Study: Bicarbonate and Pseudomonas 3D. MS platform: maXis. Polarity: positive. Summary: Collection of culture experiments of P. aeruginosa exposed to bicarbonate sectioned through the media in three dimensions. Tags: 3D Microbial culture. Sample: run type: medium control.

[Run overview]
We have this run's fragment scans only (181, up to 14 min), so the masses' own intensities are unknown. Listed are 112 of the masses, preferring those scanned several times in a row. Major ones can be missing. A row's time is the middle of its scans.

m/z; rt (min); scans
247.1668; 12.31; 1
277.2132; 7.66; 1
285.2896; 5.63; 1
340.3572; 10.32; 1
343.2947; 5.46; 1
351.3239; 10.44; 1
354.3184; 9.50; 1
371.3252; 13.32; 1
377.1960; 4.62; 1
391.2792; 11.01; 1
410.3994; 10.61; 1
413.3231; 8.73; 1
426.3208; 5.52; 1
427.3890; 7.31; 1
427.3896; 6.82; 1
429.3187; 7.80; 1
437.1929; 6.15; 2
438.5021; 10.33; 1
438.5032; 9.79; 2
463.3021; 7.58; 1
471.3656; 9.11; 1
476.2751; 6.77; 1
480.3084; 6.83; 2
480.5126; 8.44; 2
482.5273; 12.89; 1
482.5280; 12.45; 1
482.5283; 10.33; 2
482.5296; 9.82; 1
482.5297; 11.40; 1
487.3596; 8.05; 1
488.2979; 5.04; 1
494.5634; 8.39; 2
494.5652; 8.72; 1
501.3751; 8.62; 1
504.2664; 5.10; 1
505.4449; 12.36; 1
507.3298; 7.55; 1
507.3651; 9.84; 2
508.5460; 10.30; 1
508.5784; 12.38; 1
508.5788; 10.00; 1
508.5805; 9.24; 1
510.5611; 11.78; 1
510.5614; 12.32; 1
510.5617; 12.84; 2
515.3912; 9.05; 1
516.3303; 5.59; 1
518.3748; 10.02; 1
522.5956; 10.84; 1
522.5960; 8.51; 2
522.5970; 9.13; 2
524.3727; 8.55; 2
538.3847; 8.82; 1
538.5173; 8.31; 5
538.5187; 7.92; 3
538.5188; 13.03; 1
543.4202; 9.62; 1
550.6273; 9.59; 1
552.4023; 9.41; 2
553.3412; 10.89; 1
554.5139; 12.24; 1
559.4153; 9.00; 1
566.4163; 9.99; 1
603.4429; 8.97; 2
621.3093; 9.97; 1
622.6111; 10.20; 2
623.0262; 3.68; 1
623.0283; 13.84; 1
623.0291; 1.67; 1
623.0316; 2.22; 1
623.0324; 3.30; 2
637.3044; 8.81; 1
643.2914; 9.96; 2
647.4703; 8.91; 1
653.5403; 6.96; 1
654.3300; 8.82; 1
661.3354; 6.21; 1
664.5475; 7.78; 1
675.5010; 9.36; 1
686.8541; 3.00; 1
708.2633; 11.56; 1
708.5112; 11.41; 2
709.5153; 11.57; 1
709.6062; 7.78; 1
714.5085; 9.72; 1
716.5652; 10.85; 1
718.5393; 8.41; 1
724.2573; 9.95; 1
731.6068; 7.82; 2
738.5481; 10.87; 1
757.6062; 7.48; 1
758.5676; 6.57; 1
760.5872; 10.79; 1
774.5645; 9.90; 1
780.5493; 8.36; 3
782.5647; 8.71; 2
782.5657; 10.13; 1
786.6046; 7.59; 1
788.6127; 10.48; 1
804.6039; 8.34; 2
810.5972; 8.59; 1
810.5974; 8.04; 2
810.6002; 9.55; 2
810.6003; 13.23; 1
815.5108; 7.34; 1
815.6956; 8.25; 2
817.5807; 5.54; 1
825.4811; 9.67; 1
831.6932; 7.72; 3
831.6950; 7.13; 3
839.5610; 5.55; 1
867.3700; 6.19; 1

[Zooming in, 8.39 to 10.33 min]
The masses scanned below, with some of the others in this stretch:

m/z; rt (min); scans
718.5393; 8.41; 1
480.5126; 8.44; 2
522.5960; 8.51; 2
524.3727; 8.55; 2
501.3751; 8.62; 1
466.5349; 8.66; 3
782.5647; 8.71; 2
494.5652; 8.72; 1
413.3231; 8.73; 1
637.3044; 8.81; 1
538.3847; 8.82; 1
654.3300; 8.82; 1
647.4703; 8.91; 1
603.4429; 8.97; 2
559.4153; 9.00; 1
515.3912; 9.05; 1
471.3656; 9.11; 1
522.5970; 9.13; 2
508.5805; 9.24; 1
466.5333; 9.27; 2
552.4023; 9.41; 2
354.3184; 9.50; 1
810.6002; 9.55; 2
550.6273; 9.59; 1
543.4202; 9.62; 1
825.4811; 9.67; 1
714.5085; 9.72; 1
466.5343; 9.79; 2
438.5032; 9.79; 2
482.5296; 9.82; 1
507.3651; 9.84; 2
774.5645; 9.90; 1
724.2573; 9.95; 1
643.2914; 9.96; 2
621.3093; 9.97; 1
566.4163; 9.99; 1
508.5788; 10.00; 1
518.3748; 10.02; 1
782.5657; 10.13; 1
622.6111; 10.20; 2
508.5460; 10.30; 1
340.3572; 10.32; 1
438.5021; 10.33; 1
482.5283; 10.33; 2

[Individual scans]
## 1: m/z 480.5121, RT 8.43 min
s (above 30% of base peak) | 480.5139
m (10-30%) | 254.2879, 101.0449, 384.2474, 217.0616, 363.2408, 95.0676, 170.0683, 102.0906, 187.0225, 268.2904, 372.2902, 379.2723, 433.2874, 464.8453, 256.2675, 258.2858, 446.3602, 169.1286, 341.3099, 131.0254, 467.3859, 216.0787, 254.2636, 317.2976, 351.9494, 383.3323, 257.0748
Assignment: Tentative composition C32H66NO+. This scan alone may not settle the call. Much of the strong signal is not assigned to this ion.

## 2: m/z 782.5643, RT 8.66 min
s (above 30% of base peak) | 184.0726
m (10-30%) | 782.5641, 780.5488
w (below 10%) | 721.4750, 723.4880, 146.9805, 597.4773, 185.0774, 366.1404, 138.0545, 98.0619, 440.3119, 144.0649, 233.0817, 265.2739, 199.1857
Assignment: Tentative composition C42H82NNaO8P+. Confidence 0.85. Likely class: Glycerophospholipids.
Peak assignments: m/z 138.0545 C7H8NO2+; m/z 144.0649 C6H10NO3+; m/z 146.9805 C2H5NaO4P+; m/z 233.0817 C13H13O4+; m/z 440.3119 C21H47NO6P+; m/z 723.4880 C39H73NaO8P+; m/z 782.5641 precursor

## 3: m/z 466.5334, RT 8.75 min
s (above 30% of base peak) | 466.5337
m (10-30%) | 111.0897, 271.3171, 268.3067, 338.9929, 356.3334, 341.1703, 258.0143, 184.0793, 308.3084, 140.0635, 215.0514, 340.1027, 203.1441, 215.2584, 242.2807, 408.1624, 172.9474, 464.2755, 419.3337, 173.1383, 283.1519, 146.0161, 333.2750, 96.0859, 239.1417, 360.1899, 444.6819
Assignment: Tentative composition C32H68N+. This scan alone may not settle the call. Much of the strong signal is not assigned to this ion.

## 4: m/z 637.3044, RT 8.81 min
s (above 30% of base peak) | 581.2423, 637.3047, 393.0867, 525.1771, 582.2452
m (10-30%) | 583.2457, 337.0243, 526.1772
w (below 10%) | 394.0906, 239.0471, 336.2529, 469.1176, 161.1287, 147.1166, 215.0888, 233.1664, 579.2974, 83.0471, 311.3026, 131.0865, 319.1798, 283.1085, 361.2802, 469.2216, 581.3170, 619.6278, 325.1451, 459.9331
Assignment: Tentative composition C33H51O8P2+. Confidence 0.58.
Peak assignments: m/z 131.0865 C10H11+; m/z 147.1166 C11H15+; m/z 283.1085 C14H20O4P+; m/z 393.0867 C15H23O8P2+; m/z 469.1176 C21H27O8P2+; m/z 525.1771 C25H35O8P2+; m/z 579.2974 C31H49O6P2+; m/z 581.2423 C29H43O8P2+; m/z 581.3170 C31H51O6P2+; m/z 637.3047 precursor
Ranked candidates for C33H50O8P2 [M+H]+: CC(C)(C)c1ccc(OP2(=O)OCC3(CO2)COP(=O)(Oc2ccc(C(C)(C)C)cc2C(C)(C)C)OC3)c(C(C)(C)C)c1: 0.47; other: 0.53

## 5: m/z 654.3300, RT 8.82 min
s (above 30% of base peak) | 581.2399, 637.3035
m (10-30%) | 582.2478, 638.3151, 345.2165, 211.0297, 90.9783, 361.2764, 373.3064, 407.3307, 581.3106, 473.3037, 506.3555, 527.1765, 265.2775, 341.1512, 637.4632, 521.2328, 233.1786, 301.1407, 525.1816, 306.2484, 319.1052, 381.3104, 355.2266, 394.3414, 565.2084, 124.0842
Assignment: Tentative composition C33H54NO8P2+. The call may need more than this one scan. Confidence 0.54.
Peak assignments: m/z 233.1786 C15H23NO+•; m/z 319.1052 C10H25O7P2+; m/z 345.2165 C18H34O4P+; m/z 381.3104 C20H46O4P+; m/z 525.1816 C25H35O8P2+; m/z 581.2399 C29H43O8P2+; m/z 582.2478 C29H44O8P2+•; m/z 637.3035 C33H51O8P2+; m/z 638.3151 C33H52O8P2+•
Ranked candidates for C33H50O8P2 [M+NH4]+: CC(C)(C)c1ccc(OP2(=O)OCC3(CO2)COP(=O)(Oc2ccc(C(C)(C)C)cc2C(C)(C)C)OC3)c(C(C)(C)C)c1: 0.25; other: 0.75

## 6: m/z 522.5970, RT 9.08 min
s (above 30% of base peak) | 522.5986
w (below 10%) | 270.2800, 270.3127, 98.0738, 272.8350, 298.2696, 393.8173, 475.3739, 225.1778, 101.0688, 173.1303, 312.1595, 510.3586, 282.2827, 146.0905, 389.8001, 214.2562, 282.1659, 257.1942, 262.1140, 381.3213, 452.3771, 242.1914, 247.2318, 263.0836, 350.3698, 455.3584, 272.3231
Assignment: Tentative composition C36H76N+.

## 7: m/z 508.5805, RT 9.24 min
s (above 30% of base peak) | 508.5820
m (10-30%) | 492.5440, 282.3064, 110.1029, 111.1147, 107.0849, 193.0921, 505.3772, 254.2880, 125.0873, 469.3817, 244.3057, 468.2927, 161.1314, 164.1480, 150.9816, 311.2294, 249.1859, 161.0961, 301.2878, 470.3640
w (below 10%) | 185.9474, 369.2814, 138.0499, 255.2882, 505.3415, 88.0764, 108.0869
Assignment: Tentative composition C35H74N+. This scan alone may not settle the call. Much of the strong signal is not assigned to this ion.

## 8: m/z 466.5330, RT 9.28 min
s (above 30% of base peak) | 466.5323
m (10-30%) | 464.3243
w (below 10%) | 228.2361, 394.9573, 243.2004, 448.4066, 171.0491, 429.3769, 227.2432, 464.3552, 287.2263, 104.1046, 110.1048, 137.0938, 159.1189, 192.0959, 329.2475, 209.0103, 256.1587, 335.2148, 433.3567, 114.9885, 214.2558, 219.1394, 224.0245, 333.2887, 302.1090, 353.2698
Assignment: Tentative composition C32H68N+. This scan alone may not settle the call.

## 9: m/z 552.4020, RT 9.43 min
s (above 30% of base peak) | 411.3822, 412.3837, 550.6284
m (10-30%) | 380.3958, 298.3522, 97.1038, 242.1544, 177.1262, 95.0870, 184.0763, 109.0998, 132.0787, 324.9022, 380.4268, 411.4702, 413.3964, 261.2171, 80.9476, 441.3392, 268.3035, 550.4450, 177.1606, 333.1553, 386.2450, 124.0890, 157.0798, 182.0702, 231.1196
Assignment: Tentative composition C28H59NO7P+. Confidence 0.81. Likely class: Glycerophospholipids.
Peak assignments: m/z 109.0998 C8H13+; m/z 177.1262 C12H17O+; m/z 184.0763 C12H10NO+; m/z 242.1544 C16H20NO+; m/z 380.4268 C26H54N+; m/z 411.3822 C26H51O3+; m/z 413.3964 C26H53O3+

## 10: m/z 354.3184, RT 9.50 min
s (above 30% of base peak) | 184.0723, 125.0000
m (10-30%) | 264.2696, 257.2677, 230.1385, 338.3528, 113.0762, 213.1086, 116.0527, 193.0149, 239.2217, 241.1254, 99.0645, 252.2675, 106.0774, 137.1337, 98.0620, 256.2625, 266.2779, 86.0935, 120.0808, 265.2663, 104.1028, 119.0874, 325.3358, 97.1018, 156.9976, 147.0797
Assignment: Fragments with one fitting formula: 120.0808 C8H10N+, 97.1018 C7H13+.

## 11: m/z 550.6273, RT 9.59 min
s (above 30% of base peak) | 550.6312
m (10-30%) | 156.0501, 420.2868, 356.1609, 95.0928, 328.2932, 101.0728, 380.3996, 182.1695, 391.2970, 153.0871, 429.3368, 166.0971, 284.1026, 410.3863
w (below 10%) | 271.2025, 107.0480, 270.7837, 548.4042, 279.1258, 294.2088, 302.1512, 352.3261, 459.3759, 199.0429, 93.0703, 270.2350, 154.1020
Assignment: Tentative composition C38H80N+. This scan alone may not settle the call. Much of the strong signal is not assigned to this ion.

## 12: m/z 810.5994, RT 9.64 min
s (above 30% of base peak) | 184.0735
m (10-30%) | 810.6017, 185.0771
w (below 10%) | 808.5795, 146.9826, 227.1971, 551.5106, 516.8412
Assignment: Likely the lipid PC 38:4 (C46H84NO8P, [M+H]+). Confidence 0.74.
Peak assignments: m/z 184.0735 C5H15NO4P+; m/z 810.6017 precursor

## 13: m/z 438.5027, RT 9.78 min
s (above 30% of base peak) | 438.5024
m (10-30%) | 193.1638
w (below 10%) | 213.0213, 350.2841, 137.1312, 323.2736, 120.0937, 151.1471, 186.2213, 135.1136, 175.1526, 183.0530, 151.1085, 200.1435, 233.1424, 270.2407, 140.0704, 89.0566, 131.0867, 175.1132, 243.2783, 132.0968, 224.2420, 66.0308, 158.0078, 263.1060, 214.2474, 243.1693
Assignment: Tentative composition C30H64N+. This scan alone may not settle the call.

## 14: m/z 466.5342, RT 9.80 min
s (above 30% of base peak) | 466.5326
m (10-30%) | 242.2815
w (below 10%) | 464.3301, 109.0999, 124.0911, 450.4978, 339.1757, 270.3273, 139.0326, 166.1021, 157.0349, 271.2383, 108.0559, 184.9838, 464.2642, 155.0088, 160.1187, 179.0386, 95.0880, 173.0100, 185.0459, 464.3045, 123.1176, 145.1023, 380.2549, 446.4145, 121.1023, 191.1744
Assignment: Tentative composition C32H68N+.

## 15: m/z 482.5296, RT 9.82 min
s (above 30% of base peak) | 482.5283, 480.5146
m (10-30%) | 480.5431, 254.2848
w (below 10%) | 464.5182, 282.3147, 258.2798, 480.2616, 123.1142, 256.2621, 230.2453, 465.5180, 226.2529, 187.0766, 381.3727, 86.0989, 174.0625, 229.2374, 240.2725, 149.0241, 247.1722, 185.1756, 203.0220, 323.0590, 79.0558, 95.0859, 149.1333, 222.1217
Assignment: Composition C32H68NO+; not identified further. This scan alone may not settle the call.

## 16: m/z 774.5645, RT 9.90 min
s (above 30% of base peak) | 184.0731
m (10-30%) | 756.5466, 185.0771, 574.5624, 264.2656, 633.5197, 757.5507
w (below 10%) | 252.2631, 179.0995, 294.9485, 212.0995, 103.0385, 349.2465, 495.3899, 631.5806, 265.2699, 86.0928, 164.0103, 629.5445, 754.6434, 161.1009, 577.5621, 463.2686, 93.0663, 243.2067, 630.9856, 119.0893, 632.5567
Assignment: Likely formula C42H80NO9P ([M+H]+, ion C42H81NO9P+). Confidence 0.74.
Peak assignments: m/z 103.0385 C4H7O3+; m/z 164.0103 C4H7NO4P+; m/z 184.0731 C5H15NO4P+; m/z 633.5197 C36H74O6P+; m/z 756.5466 C42H79NO8P+

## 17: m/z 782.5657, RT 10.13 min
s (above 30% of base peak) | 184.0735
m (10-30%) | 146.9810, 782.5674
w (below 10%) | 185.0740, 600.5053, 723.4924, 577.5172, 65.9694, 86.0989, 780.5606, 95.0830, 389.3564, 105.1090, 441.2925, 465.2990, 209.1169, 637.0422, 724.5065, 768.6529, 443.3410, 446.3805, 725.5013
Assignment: Tentative composition C42H82NNaO8P+. Confidence 0.66. Likely class: Glycerophospholipids.
Peak assignments: m/z 146.9810 C2H5NaO4P+; m/z 209.1169 C12H17O3+; m/z 446.3805 C25H52NO5+; m/z 465.2990 C23H46O7P+; m/z 600.5053 C33H72NNaO4P+; m/z 723.4924 C39H73NaO8P+; m/z 782.5674 precursor

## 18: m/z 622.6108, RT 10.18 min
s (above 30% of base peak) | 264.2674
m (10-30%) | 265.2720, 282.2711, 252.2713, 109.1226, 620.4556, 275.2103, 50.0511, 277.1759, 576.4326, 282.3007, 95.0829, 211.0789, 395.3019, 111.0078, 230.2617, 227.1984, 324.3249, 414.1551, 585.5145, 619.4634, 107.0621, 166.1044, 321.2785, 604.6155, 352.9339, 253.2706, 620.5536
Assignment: Likely the lipid Cer 40:1;O2 (C40H79NO3, [M+H]+). Much of the strong signal is not assigned to this ion.

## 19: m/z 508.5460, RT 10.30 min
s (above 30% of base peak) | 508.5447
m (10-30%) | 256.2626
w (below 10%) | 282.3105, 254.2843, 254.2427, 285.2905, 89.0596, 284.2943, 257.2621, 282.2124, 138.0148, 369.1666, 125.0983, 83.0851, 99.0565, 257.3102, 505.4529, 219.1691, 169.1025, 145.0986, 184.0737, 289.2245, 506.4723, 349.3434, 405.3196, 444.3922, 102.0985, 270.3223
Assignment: Fragments with one fitting formula: 89.0596 C4H9O2+, 83.0851 C6H11+.

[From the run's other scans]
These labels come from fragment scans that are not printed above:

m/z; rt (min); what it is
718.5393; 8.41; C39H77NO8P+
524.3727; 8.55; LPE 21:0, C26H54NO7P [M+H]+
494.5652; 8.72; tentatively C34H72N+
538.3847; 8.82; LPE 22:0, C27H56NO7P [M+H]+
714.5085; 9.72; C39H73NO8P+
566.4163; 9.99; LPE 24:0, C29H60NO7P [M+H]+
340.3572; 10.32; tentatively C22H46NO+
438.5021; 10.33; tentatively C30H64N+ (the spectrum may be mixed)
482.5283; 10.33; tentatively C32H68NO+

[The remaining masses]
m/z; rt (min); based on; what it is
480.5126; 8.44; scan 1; tentatively C32H66NO+ (the spectrum may be mixed)
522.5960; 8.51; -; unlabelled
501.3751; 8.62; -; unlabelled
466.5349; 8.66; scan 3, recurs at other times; tentatively C32H68N+ (the spectrum may be mixed) (perhaps background, or a peak's tail)
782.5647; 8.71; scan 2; tentatively C42H82NNaO8P+
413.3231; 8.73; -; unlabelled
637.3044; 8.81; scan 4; tentatively C33H51O8P2+
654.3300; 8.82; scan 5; tentatively C33H54NO8P2+
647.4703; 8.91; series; probably a PEG-type polymer or detergent, one of a series 44.026 Da apart in neutral mass
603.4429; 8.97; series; probably a PEG-type polymer or detergent, one of a series 44.026 Da apart in neutral mass
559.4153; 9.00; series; probably a PEG-type polymer or detergent, one of a series 44.026 Da apart in neutral mass
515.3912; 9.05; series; probably a PEG-type polymer or detergent, one of a series 44.026 Da apart in neutral mass
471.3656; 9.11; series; probably a PEG-type polymer or detergent, one of a series 44.026 Da apart in neutral mass
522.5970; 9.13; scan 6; tentatively C36H76N+
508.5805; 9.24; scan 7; tentatively C35H74N+ (the spectrum may be mixed)
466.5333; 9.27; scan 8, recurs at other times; tentatively C32H68N+ (perhaps background, or a peak's tail)
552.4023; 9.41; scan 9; tentatively C28H59NO7P+
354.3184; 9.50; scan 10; unlabelled
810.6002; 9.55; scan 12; likely PC 38:4, C46H84NO8P [M+H]+
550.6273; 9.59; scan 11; tentatively C38H80N+ (the spectrum may be mixed)
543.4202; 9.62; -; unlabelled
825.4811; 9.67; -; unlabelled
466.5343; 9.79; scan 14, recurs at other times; tentatively C32H68N+ (perhaps background, or a peak's tail)
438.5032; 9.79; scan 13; tentatively C30H64N+
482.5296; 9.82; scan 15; probably C32H68NO+
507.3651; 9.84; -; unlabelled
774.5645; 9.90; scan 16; probably C42H80NO9P [M+H]+
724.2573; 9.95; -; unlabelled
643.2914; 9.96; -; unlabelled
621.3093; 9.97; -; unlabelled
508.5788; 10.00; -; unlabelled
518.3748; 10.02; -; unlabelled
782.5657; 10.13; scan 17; tentatively C42H82NNaO8P+
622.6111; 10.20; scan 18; likely Cer 40:1;O2, C40H79NO3 [M+H]+ (the spectrum may be mixed)
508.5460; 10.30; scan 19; unlabelled